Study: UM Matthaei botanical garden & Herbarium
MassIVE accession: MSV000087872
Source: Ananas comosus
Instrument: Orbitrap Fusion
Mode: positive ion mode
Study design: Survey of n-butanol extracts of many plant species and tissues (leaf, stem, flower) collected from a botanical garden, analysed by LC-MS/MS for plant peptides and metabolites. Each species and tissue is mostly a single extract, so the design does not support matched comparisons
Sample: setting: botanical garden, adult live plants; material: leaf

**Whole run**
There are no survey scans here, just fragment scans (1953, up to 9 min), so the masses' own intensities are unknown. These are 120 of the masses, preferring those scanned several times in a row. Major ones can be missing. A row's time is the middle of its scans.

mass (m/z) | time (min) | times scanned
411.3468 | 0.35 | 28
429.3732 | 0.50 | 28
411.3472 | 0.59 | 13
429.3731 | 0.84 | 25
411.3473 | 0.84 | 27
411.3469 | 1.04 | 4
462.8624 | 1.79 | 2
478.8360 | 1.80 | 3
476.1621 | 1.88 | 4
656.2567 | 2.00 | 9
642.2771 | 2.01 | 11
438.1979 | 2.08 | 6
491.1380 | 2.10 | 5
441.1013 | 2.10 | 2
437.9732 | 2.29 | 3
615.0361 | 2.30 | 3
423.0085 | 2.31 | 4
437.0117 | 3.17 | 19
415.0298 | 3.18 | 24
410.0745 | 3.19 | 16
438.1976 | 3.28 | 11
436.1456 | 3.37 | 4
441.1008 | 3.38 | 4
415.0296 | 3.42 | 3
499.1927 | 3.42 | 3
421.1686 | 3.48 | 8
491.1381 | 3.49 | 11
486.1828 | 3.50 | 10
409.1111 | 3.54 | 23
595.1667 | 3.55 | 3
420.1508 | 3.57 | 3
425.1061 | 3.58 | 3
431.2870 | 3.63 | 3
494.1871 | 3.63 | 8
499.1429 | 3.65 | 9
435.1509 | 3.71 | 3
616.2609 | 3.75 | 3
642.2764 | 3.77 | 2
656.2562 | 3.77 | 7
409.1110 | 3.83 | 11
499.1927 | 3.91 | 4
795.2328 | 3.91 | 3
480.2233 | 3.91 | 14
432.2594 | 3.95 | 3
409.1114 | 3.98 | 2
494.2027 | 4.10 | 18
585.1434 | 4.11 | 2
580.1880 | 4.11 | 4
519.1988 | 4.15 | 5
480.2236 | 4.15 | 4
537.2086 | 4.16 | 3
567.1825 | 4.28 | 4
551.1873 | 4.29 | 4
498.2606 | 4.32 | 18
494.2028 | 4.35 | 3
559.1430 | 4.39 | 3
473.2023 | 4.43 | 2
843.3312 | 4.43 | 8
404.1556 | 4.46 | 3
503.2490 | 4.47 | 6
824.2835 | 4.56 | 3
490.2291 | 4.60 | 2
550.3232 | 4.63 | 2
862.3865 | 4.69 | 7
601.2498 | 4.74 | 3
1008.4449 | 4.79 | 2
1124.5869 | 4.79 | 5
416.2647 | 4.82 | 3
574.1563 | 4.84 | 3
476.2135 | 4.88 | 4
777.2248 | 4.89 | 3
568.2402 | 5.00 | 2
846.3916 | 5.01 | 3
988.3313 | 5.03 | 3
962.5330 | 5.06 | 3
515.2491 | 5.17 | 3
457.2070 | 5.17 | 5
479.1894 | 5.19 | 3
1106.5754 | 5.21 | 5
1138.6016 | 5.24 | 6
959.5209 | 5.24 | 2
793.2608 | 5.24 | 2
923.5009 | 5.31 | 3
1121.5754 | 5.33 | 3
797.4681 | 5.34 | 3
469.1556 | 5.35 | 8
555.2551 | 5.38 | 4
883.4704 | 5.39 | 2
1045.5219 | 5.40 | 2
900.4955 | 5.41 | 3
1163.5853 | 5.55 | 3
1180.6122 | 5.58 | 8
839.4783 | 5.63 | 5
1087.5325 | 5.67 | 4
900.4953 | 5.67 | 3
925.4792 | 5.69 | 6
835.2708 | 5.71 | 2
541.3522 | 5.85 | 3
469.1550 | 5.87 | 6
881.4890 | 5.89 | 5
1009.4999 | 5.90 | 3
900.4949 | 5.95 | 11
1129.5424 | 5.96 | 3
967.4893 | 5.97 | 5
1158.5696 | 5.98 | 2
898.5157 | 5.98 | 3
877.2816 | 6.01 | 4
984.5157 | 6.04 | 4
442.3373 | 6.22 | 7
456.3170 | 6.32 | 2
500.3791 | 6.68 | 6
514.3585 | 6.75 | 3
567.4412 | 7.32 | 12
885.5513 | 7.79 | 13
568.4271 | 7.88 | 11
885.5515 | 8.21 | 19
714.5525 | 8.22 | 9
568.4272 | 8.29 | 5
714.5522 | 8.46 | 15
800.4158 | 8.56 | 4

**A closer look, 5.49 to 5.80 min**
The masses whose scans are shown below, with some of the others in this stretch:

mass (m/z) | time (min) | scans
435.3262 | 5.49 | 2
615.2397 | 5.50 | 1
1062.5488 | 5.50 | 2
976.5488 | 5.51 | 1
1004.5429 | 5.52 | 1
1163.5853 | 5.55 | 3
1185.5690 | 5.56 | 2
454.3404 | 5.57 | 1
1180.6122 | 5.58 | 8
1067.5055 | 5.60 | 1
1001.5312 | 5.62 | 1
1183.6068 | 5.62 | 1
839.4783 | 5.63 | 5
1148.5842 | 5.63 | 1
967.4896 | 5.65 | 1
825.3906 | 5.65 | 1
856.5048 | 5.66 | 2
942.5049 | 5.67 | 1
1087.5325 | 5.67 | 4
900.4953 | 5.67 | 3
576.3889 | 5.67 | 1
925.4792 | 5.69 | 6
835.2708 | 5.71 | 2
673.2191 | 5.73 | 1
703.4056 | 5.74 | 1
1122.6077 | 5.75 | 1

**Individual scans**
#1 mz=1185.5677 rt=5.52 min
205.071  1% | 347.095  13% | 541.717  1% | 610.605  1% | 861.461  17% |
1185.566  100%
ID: Tentative composition C56H90NaO25+. Estimated probability 0.57.
Possible structures for C56H90O25 [M+Na]+ (probability):
clethroidoside F, CC(=O)OC1C(OC(C)=O)C23COC4(CCC5C6(C)CCC(OC7OCC(OC8OC(CO)C(O)C(O)C8OC8OCC(O)C(O)C8O)C(O)C7OC7OC(CO)C(O)C(O)C7O)C(C)(C)C6CCC5(C)C4(C)CC2O)C3CC1(C)C 0.26
none of these 0.74
Fragment ions:
205.071 = C8H13O6+
347.095 = C12H20NaO10+
861.461 = C44H70NaO15+
1185.566 = precursor

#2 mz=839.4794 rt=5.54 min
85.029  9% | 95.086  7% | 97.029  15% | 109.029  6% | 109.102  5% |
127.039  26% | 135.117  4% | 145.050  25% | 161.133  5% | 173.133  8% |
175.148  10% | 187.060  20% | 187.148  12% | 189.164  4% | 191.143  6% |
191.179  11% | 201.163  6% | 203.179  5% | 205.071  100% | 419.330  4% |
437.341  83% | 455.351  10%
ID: [M+H]+ of C44H70O15; a weak lead is CC(=O)OCC1OC(OC2CCC3(C)C(CCC4(C)C3CC=C3C5CC(C)(C)CCC5(C(=O)OC5OC(CO)C(O)C(O)C5O)C(O)CC34C)C2(C)C)C(O)C(O)C1O or something close to it. Estimated probability 0.50. Class: Prenol lipids.
Fragment ions:
85.029 = C4H5O2+
95.086 = C7H11+
97.029 = C5H5O2+
109.029 = C6H5O2+
109.102 = C8H13+
135.117 = C10H15+
145.050 = C6H9O4+
161.133 = C12H17+
173.133 = C13H17+
175.148 = C13H19+
187.060 = C8H11O5+
187.148 = C14H19+
189.164 = C14H21+
191.143 = C13H19O+
191.179 = C14H23+
201.163 = C15H21+
203.179 = C15H23+
205.071 = C8H13O6+
437.341 = C30H45O2+
455.351 = C30H47O3+

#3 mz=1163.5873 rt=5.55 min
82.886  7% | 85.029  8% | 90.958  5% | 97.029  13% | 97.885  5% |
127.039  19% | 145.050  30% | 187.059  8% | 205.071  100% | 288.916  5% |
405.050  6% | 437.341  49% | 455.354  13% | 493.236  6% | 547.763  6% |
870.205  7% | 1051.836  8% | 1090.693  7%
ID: C56H91O25+; most likely C56H90O25 as [M+H]+. No structure assigned. Estimated probability 0.84.
Fragment ions:
85.029 = C4H5O2+
97.029 = C5H5O2+
145.050 = C6H9O4+
205.071 = C8H13O6+
405.050 = C11H17O16+
437.341 = C30H45O2+
455.354 = C30H47O3+
493.236 = C33H33O4+

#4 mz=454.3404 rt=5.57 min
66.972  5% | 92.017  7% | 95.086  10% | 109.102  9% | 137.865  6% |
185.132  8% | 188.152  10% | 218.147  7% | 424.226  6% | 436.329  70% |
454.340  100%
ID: The ion is C30H45O3+. The selected precursor is its M+1 isotope peak.

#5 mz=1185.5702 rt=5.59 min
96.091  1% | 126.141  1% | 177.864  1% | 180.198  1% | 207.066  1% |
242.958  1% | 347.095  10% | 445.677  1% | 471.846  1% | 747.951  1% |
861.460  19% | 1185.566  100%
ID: Appears at about the same time as scan 3, and together they fit one molecule, C56H90O25, as [M+H]+ there and [M+Na]+ here. The ion is then C56H90NaO25+.
Fragment ions:
207.066 = C11H11O4+
347.095 = C12H20NaO10+
861.460 = C44H70NaO15+
1185.566 = precursor

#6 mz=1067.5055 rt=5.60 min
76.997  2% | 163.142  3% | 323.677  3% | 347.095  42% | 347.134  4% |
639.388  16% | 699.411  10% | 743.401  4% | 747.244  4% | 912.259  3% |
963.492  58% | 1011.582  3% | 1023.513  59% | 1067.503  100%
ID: Tentative composition C51H80NaO22+. Another ion of the same compound would help confirm this. Estimated probability 0.77.
Fragment ions:
347.095 = C12H20NaO10+
347.134 = C15H23O9+
747.244 = C34H44NaO17+
1023.513 = C50H80NaO20+ (CO2 lost)
1067.503 = precursor

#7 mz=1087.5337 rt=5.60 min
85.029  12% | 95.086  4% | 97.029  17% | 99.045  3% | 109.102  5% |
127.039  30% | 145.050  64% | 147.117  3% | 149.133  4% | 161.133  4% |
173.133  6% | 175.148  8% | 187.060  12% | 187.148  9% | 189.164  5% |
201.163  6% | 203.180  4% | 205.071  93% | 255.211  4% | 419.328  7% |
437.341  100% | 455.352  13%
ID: Tentative composition C53H83O23+. Estimated probability 0.78.
Fragment ions:
85.029 = C4H5O2+
97.029 = C5H5O2+
109.102 = C8H13+
145.050 = C6H9O4+
161.133 = C12H17+
173.133 = C13H17+
175.148 = C13H19+
187.060 = C8H11O5+
187.148 = C14H19+
189.164 = C14H21+
201.163 = C15H21+
203.180 = C15H23+
205.071 = C8H13O6+
255.211 = C19H27+
437.341 = C30H45O2+
455.352 = C30H47O3+

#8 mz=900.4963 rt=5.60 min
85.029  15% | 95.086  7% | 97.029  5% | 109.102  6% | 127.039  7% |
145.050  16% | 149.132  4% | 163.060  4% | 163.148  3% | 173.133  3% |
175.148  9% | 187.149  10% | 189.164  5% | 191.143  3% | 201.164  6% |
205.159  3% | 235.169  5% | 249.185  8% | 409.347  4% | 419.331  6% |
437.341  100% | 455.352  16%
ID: C45H74NO17+; most likely C45H70O17 as [M+NH4]+. No structure assigned. Estimated probability 0.87.
Fragment ions:
85.029 = C4H5O2+
95.086 = C7H11+
97.029 = C5H5O2+
109.102 = C8H13+
145.050 = C6H9O4+
175.148 = C13H19+
187.149 = C14H19+
189.164 = C14H21+
201.164 = C15H21+
235.169 = C15H23O2+
249.185 = C16H25O2+
409.347 = C29H45O+
419.331 = C30H43O+
437.341 = C30H45O2+
455.352 = C30H47O3+

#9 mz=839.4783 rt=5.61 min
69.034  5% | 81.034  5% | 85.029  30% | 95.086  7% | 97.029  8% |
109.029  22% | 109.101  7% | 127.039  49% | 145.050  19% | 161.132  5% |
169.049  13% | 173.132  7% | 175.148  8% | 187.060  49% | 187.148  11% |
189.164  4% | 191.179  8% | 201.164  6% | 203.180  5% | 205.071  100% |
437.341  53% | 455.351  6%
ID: [M+H]+ of C44H70O15; a weak lead is CC(=O)OCC1OC(OC2CCC3(C)C(CCC4(C)C3CC=C3C5CC(C)(C)CCC5(C(=O)OC5OC(CO)C(O)C(O)C5O)C(O)CC34C)C2(C)C)C(O)C(O)C1O or something close to it. Estimated probability 0.50. Class: Prenol lipids.
Fragment ions:
69.034 = C4H5O+
81.034 = C5H5O+
85.029 = C4H5O2+
95.086 = C7H11+
97.029 = C5H5O2+
109.029 = C6H5O2+
109.101 = C8H13+
145.050 = C6H9O4+
161.132 = C12H17+
169.049 = C8H9O4+
173.132 = C13H17+
175.148 = C13H19+
187.060 = C8H11O5+
187.148 = C14H19+
189.164 = C14H21+
191.179 = C14H23+
201.164 = C15H21+
203.180 = C15H23+
205.071 = C8H13O6+
437.341 = C30H45O2+
455.351 = C30H47O3+

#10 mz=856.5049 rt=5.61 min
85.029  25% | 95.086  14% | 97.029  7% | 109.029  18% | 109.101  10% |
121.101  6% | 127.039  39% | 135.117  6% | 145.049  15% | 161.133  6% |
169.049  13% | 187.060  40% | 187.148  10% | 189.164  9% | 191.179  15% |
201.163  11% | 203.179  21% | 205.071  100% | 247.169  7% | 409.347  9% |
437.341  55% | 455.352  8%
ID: Comes out with scan 2, and together they fit one molecule, C44H70O15, as [M+H]+ there and [M+NH4]+ here. [M+NH4]+ of C44H70O15; a weak lead is CC(=O)OCC1OC(OC2CCC3(C)C(CCC4(C)C3CC=C3C5CC(C)(C)CCC5(C(=O)OC5OC(CO)C(O)C(O)C5O)C(O)CC34C)C2(C)C)C(O)C(O)C1O or something close to it. Estimated probability 0.51. Class: Prenol lipids.
Possible structures for C44H70O15 [M+NH4]+ (probability):
CC(=O)OCC1OC(OC2CCC3(C)C(CCC4(C)C3CC=C3C5CC(C)(C)CCC5(C(=O)OC5OC(CO)C(O)C(O)C5O)C(O)CC34C)C2(C)C)C(O)C(O)C1O 0.09
CC(=O)OCC1OC(OC(=O)C23CCC(C)(C)CC2C2=CCC4C5(C)CCC(OC6OC(CO)C(O)C(O)C6O)C(C)(C)C5CCC4(C)C2(C)CC3O)C(O)C(O)C1O 0.07
none of these 0.84
Fragment ions:
85.029 = C4H5O2+
95.086 = C7H11+
97.029 = C5H5O2+
109.029 = C6H5O2+
109.101 = C8H13+
121.101 = C9H13+
135.117 = C10H15+
145.049 = C6H9O4+
161.133 = C12H17+
169.049 = C8H9O4+
187.060 = C8H11O5+
187.148 = C14H19+
189.164 = C14H21+
191.179 = C14H23+
201.163 = C15H21+
203.179 = C15H23+
205.071 = C8H13O6+
247.169 = C16H23O2+
409.347 = C29H45O+
437.341 = C30H45O2+
455.352 = C30H47O3+

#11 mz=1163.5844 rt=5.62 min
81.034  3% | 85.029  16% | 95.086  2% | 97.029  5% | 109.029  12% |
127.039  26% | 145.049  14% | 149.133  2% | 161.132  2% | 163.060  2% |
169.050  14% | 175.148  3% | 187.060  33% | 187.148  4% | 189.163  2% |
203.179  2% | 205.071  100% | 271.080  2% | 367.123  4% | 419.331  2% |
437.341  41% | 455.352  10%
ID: The ion is C56H91O25+. Estimated probability 0.99.
Fragment ions:
85.029 = C4H5O2+
97.029 = C5H5O2+
109.029 = C6H5O2+
145.049 = C6H9O4+
169.050 = C8H9O4+
187.060 = C8H11O5+
205.071 = C8H13O6+
367.123 = C14H23O11+
437.341 = C30H45O2+
455.352 = C30H47O3+

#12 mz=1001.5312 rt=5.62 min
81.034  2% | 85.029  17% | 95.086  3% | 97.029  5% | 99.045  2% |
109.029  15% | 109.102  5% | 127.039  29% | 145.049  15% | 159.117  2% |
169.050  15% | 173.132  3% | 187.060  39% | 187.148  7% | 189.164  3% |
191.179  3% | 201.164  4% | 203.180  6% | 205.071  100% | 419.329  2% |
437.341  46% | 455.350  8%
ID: The ion is C50H81O20+. Estimated probability 0.99.
Fragment ions:
85.029 = C4H5O2+
97.029 = C5H5O2+
109.029 = C6H5O2+
109.102 = C8H13+
145.049 = C6H9O4+
169.050 = C8H9O4+
187.060 = C8H11O5+
187.148 = C14H19+
203.180 = C15H23+
205.071 = C8H13O6+
437.341 = C30H45O2+
455.350 = C30H47O3+

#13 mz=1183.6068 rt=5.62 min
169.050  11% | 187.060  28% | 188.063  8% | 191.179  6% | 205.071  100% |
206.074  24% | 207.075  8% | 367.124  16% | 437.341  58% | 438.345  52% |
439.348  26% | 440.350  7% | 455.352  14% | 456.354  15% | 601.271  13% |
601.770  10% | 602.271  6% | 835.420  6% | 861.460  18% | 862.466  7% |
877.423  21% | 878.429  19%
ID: Tentative composition C54H96NaO26+. Another ion of the same compound would help confirm this. Estimated probability 0.76.
Fragment ions:
169.050 = C8H9O4+
187.060 = C8H11O5+
191.179 = C14H23+
205.071 = C8H13O6+
367.124 = C14H23O11+
438.345 = C28H47NaO2+•
455.352 = C30H47O3+
835.420 = C36H67O21+
877.423 = C36H70NaO22+

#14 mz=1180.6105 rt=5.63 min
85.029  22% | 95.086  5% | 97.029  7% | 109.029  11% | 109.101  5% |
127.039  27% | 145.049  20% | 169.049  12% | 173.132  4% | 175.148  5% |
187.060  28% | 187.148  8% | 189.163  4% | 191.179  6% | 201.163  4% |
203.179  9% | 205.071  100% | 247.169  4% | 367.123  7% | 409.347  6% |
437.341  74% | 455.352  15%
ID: Appears at about the same time as scan 3, and the two masses fit one molecule, C56H90O25, as [M+H]+ there and [M+NH4]+ here. That would make the ion C56H94NO25+.
Fragment ions:
85.029 = C4H5O2+
95.086 = C7H11+
97.029 = C5H5O2+
109.029 = C6H5O2+
109.101 = C8H13+
145.049 = C6H9O4+
169.049 = C8H9O4+
175.148 = C13H19+
187.060 = C8H11O5+
187.148 = C14H19+
189.163 = C14H21+
191.179 = C14H23+
203.179 = C15H23+
205.071 = C8H13O6+
247.169 = C16H23O2+
367.123 = C14H23O11+
409.347 = C29H45O+
437.341 = C30H45O2+
455.352 = C30H47O3+

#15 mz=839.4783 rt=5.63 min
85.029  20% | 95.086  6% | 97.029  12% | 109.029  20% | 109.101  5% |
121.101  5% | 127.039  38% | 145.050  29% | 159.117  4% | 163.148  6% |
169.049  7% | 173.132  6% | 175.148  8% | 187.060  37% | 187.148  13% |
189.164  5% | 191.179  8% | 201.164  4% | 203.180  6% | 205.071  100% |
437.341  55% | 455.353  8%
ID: [M+H]+ of C44H70O15; a weak lead is CC(=O)OCC1OC(OC2CCC3(C)C(CCC4(C)C3CC=C3C5CC(C)(C)CCC5(C(=O)OC5OC(CO)C(O)C(O)C5O)C(O)CC34C)C2(C)C)C(O)C(O)C1O or something close to it. Estimated probability 0.50.
Fragment ions:
85.029 = C4H5O2+
95.086 = C7H11+
97.029 = C5H5O2+
109.029 = C6H5O2+
109.101 = C8H13+
121.101 = C9H13+
145.050 = C6H9O4+
159.117 = C12H15+
163.148 = C12H19+
169.049 = C8H9O4+
173.132 = C13H17+
175.148 = C13H19+
187.060 = C8H11O5+
187.148 = C14H19+
189.164 = C14H21+
191.179 = C14H23+
201.164 = C15H21+
203.180 = C15H23+
205.071 = C8H13O6+
437.341 = C30H45O2+
455.353 = C30H47O3+

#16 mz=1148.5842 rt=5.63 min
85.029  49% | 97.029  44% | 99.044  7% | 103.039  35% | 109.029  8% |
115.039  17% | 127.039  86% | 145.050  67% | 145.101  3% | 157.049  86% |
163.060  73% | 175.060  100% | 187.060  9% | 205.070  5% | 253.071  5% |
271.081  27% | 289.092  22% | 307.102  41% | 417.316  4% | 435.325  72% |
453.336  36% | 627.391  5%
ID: C55H90NO24+; most likely C55H86O24 as [M+NH4]+. No structure assigned. Estimated probability 0.93.
Fragment ions:
85.029 = C4H5O2+
97.029 = C5H5O2+
99.044 = C5H7O2+
103.039 = C4H7O3+
109.029 = C6H5O2+
115.039 = C5H7O3+
145.050 = C6H9O4+
157.049 = C7H9O4+
163.060 = C6H11O5+
175.060 = C7H11O5+
187.060 = C8H11O5+
205.070 = C8H13O6+
253.071 = C12H13O6+
271.081 = C12H15O7+
289.092 = C12H17O8+
307.102 = C12H19O9+
417.316 = C30H41O+
435.325 = C30H43O2+
453.336 = C30H45O3+

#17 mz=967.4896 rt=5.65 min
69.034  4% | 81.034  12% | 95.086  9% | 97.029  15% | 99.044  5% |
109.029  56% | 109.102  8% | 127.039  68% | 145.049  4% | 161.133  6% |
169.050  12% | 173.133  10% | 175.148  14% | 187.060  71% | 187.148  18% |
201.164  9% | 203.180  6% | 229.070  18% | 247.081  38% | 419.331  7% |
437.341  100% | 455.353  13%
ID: C49H75O19+; most likely C49H74O19 as [M+H]+. No structure assigned. Estimated probability 0.71.
Fragment ions:
69.034 = C4H5O+
81.034 = C5H5O+
95.086 = C7H11+
97.029 = C5H5O2+
99.044 = C5H7O2+
109.029 = C6H5O2+
109.102 = C8H13+
145.049 = C6H9O4+
161.133 = C12H17+
169.050 = C8H9O4+
173.133 = C13H17+
175.148 = C13H19+
187.060 = C8H11O5+
187.148 = C14H19+
201.164 = C15H21+
203.180 = C15H23+
229.070 = C10H13O6+
247.081 = C10H15O7+
419.331 = C30H43O+
437.341 = C30H45O2+
455.353 = C30H47O3+

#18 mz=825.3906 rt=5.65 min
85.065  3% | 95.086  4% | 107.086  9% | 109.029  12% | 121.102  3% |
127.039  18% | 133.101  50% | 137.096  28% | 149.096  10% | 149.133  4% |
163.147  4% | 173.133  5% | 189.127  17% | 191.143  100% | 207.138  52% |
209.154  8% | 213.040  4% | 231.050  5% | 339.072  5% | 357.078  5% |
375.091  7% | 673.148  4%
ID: Small ions: 173.133 C13H17+, 149.096 C10H13O+, 133.101 C10H13+, 109.029 C6H5O2+, 107.086 C8H11+. Formula: undetermined. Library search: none.

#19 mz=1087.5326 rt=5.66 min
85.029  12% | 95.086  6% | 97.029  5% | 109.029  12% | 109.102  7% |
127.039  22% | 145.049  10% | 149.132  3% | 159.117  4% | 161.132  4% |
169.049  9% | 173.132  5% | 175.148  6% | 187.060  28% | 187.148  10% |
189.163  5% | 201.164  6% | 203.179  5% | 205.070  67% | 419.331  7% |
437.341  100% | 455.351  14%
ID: Tentative composition C53H83O23+. Estimated probability 0.78. Class: Prenol lipids.
Fragment ions:
85.029 = C4H5O2+
95.086 = C7H11+
97.029 = C5H5O2+
109.029 = C6H5O2+
109.102 = C8H13+
145.049 = C6H9O4+
159.117 = C12H15+
169.049 = C8H9O4+
173.132 = C13H17+
175.148 = C13H19+
187.060 = C8H11O5+
187.148 = C14H19+
189.163 = C14H21+
201.164 = C15H21+
203.179 = C15H23+
205.070 = C8H13O6+
419.331 = C30H43O+
437.341 = C30H45O2+
455.351 = C30H47O3+

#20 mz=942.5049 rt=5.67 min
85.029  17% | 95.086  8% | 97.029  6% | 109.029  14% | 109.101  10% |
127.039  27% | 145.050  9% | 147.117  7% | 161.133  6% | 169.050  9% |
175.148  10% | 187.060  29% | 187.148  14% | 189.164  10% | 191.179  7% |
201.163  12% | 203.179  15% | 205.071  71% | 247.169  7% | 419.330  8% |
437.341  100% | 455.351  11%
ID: C47H76NO18+; most likely C47H72O18 as [M+NH4]+. No structure assigned. Estimated probability 0.72.
Possible structures for C47H72O18 [M+NH4]+ (probability):
CC1(C)CCC2(C(=O)OC3OC(CO)C(O)C(O)C3O)CCC3(C)C(=CC=C4C5(C)CCC(OC6OC(C(=O)O)C(O)C(OC7OCC(O)C(O)C7O)C6O)C(C)(C)C5CCC43C)C2C1 0.11
CC(=O)OC1C(OC(=O)C23CCC(C)(C)CC2C2=CCC4C5(C)CCC(OC6OC(COC(=O)CC(=O)O)C(O)C(O)C6O)C(C)(CO)C5CCC4(C)C2(C)CC3)OC(CO)C(O)C1O (in silico) 0.05
COC(=O)C1OC(OC2CCC3(C)C(CCC4(C)C3CC=C3C5CC(C)(C)CCC5C(=O)CC34C)C2(C)C=O)C(OC2OC(CO)C(O)C(O)C2O)C(OC2OCC(O)C(O)C2O)C1O 0.03
none of these 0.81
Fragment ions:
85.029 = C4H5O2+
95.086 = C7H11+
97.029 = C5H5O2+
109.029 = C6H5O2+
109.101 = C8H13+
145.050 = C6H9O4+
147.117 = C11H15+
161.133 = C12H17+
169.050 = C8H9O4+
175.148 = C13H19+
187.060 = C8H11O5+
187.148 = C14H19+
189.164 = C14H21+
191.179 = C14H23+
201.163 = C15H21+
203.179 = C15H23+
205.071 = C8H13O6+
247.169 = C16H23O2+
419.330 = C30H43O+
437.341 = C30H45O2+
455.351 = C30H47O3+

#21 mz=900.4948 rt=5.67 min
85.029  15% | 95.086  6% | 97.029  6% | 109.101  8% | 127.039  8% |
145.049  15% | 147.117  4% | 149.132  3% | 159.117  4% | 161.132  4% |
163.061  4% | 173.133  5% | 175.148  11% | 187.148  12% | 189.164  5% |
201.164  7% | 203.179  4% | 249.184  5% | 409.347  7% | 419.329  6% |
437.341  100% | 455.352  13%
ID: C45H74NO17+; most likely C45H70O17 as [M+NH4]+. No structure assigned. Estimated probability 0.87.
Fragment ions:
85.029 = C4H5O2+
95.086 = C7H11+
97.029 = C5H5O2+
109.101 = C8H13+
145.049 = C6H9O4+
159.117 = C12H15+
173.133 = C13H17+
175.148 = C13H19+
187.148 = C14H19+
189.164 = C14H21+
201.164 = C15H21+
203.179 = C15H23+
249.184 = C16H25O2+
409.347 = C29H45O+
419.329 = C30H43O+
437.341 = C30H45O2+
455.352 = C30H47O3+

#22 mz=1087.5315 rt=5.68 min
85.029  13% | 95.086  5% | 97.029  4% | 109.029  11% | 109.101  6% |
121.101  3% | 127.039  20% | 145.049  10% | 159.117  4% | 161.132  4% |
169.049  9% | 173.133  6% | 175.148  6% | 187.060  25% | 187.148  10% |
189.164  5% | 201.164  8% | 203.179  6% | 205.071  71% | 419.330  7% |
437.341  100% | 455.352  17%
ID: Tentative composition C53H83O23+. Estimated probability 0.78.
Fragment ions:
85.029 = C4H5O2+
95.086 = C7H11+
109.029 = C6H5O2+
109.101 = C8H13+
145.049 = C6H9O4+
161.132 = C12H17+
169.049 = C8H9O4+
173.133 = C13H17+
175.148 = C13H19+
187.060 = C8H11O5+
187.148 = C14H19+
189.164 = C14H21+
201.164 = C15H21+
203.179 = C15H23+
205.071 = C8H13O6+
419.330 = C30H43O+
437.341 = C30H45O2+
455.352 = C30H47O3+

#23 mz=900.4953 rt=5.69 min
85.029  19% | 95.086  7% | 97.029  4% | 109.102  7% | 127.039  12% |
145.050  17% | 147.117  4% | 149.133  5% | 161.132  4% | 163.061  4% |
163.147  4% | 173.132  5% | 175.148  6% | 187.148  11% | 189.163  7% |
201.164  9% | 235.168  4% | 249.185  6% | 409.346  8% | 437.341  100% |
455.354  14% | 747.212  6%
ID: C45H74NO17+; most likely C45H70O17 as [M+NH4]+. No structure assigned. Estimated probability 0.87.
Fragment ions:
85.029 = C4H5O2+
95.086 = C7H11+
97.029 = C5H5O2+
109.102 = C8H13+
145.050 = C6H9O4+
149.133 = C11H17+
161.132 = C12H17+
173.132 = C13H17+
175.148 = C13H19+
187.148 = C14H19+
189.163 = C14H21+
201.164 = C15H21+
235.168 = C15H23O2+
249.185 = C16H25O2+
409.346 = C29H45O+
437.341 = C30H45O2+
455.354 = C30H47O3+

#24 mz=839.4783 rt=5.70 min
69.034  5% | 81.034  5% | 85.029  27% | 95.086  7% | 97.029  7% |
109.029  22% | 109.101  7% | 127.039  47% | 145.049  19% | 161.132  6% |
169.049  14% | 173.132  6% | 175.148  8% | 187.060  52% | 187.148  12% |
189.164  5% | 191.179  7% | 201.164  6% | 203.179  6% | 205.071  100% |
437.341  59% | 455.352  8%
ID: [M+H]+ of C44H70O15; a weak lead is CC(=O)OCC1OC(OC2CCC3(C)C(CCC4(C)C3CC=C3C5CC(C)(C)CCC5(C(=O)OC5OC(CO)C(O)C(O)C5O)C(O)CC34C)C2(C)C)C(O)C(O)C1O or something close to it. Estimated probability 0.50. Class: Prenol lipids.
Fragment ions:
69.034 = C4H5O+
81.034 = C5H5O+
85.029 = C4H5O2+
95.086 = C7H11+
97.029 = C5H5O2+
109.029 = C6H5O2+
109.101 = C8H13+
145.049 = C6H9O4+
161.132 = C12H17+
169.049 = C8H9O4+
173.132 = C13H17+
175.148 = C13H19+
187.060 = C8H11O5+
187.148 = C14H19+
189.164 = C14H21+
191.179 = C14H23+
201.164 = C15H21+
203.179 = C15H23+
205.071 = C8H13O6+
437.341 = C30H45O2+
455.352 = C30H47O3+

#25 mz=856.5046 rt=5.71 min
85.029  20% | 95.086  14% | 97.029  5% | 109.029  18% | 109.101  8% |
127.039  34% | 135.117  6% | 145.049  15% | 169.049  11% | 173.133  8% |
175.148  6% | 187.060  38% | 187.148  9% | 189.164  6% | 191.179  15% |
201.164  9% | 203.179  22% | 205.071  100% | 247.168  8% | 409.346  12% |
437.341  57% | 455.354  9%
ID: Elutes with scan 2, and the two masses fit one molecule, C44H70O15, as [M+H]+ there and [M+NH4]+ here. [M+NH4]+ of C44H70O15; a weak lead is CC(=O)OCC1OC(OC2CCC3(C)C(CCC4(C)C3CC=C3C5CC(C)(C)CCC5(C(=O)OC5OC(CO)C(O)C(O)C5O)C(O)CC34C)C2(C)C)C(O)C(O)C1O or something close to it. Estimated probability 0.51. Class: Prenol lipids.
Possible structures for C44H70O15 [M+NH4]+ (probability):
CC(=O)OCC1OC(OC2CCC3(C)C(CCC4(C)C3CC=C3C5CC(C)(C)CCC5(C(=O)OC5OC(CO)C(O)C(O)C5O)C(O)CC34C)C2(C)C)C(O)C(O)C1O 0.09
CC(=O)OCC1OC(OC(=O)C23CCC(C)(C)CC2C2=CCC4C5(C)CCC(OC6OC(CO)C(O)C(O)C6O)C(C)(C)C5CCC4(C)C2(C)CC3O)C(O)C(O)C1O 0.07
none of these 0.84
Fragment ions:
85.029 = C4H5O2+
95.086 = C7H11+
97.029 = C5H5O2+
109.029 = C6H5O2+
109.101 = C8H13+
135.117 = C10H15+
145.049 = C6H9O4+
169.049 = C8H9O4+
173.133 = C13H17+
175.148 = C13H19+
187.060 = C8H11O5+
187.148 = C14H19+
189.164 = C14H21+
191.179 = C14H23+
201.164 = C15H21+
203.179 = C15H23+
205.071 = C8H13O6+
247.168 = C16H23O2+
409.346 = C29H45O+
437.341 = C30H45O2+
455.354 = C30H47O3+

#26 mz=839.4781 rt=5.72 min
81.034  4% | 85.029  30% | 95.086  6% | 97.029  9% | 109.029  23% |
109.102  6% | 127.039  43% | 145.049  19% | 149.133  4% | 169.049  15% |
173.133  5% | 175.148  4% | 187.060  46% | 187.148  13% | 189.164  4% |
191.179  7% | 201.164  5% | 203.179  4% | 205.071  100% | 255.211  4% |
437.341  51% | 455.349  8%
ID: [M+H]+ of C44H70O15; a weak lead is CC(=O)OCC1OC(OC2CCC3(C)C(CCC4(C)C3CC=C3C5CC(C)(C)CCC5(C(=O)OC5OC(CO)C(O)C(O)C5O)C(O)CC34C)C2(C)C)C(O)C(O)C1O or something close to it. Estimated probability 0.50.
Fragment ions:
85.029 = C4H5O2+
95.086 = C7H11+
97.029 = C5H5O2+
109.029 = C6H5O2+
109.102 = C8H13+
145.049 = C6H9O4+
169.049 = C8H9O4+
173.133 = C13H17+
175.148 = C13H19+
187.060 = C8H11O5+
187.148 = C14H19+
189.164 = C14H21+
191.179 = C14H23+
201.164 = C15H21+
203.179 = C15H23+
205.071 = C8H13O6+
437.341 = C30H45O2+

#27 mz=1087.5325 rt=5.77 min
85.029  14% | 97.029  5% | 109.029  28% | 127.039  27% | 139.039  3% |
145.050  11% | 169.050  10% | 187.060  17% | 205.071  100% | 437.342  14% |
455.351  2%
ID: Tentative composition C53H83O23+. Estimated probability 0.78.
Fragment ions:
85.029 = C4H5O2+
97.029 = C5H5O2+
109.029 = C6H5O2+
145.050 = C6H9O4+
169.050 = C8H9O4+
187.060 = C8H11O5+
205.071 = C8H13O6+
437.342 = C30H45O2+

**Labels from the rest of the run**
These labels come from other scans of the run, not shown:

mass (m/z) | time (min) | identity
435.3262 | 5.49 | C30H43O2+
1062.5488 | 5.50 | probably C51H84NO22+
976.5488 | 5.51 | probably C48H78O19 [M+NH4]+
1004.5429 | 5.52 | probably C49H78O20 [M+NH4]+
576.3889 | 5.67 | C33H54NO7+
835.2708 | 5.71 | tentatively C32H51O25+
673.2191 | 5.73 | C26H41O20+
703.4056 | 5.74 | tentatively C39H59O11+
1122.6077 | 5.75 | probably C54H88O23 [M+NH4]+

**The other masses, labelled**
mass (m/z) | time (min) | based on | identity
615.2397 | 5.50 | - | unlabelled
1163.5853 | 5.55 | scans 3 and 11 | probably C56H90O25 [M+H]+
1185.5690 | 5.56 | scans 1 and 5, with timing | probably [M+Na]+ of the molecule that gives 1163.5853 (C56H90O25)
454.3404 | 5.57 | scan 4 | perhaps an isotope peak of C30H45O3+
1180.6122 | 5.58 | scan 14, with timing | probably [M+NH4]+ of the molecule that gives 1163.5853 (C56H90O25)
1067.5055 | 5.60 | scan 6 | tentatively C51H80NaO22+
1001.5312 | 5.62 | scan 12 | C50H81O20+
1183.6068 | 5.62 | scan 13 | tentatively C54H96NaO26+
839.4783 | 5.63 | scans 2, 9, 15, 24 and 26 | tentatively CC(=O)OCC1OC(OC2CCC3(C)C(CCC4(C)C3CC=C3C5CC(C)(C)CCC5(C(=O)OC5OC(CO)C(O)C(O)C5O)C(O)CC34C)C2(C)C)C(O)C(O)C1O or an isomer, C44H70O15 [M+H]+
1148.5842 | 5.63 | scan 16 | probably C55H86O24 [M+NH4]+
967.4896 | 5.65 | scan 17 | probably C49H74O19 [M+H]+
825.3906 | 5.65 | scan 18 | unlabelled
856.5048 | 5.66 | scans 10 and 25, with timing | probably [M+NH4]+ of the molecule that gives 839.4783 (C44H70O15)
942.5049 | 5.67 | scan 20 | probably C47H72O18 [M+NH4]+
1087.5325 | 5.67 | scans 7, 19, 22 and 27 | tentatively C53H83O23+
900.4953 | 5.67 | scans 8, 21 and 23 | probably C45H70O17 [M+NH4]+
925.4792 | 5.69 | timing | probably [M+H]+ of the molecule that gives 942.5049 (C47H72O18)

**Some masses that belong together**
- At 5.55 min, 3 masses probably come from one molecule, C56H90O25: 1163.5853 [M+H]+, 1185.5690 [M+Na]+ and 1180.6122 [M+NH4]+.
- At 5.63 min, 2 masses probably come from one molecule, tentatively CC(=O)OCC1OC(OC2CCC3(C)C(CCC4(C)C3CC=C3C5CC(C)(C)CCC5(C(=O)OC5OC(CO)C(O)C(O)C5O)C(O)CC34C)C2(C)C)C(O)C(O)C1O or an isomer (C44H70O15): 839.4783 [M+H]+ and 856.5048 [M+NH4]+.
- At 5.67 min, 2 masses probably come from one molecule, C47H72O18: 942.5049 [M+NH4]+ and 925.4792 [M+H]+.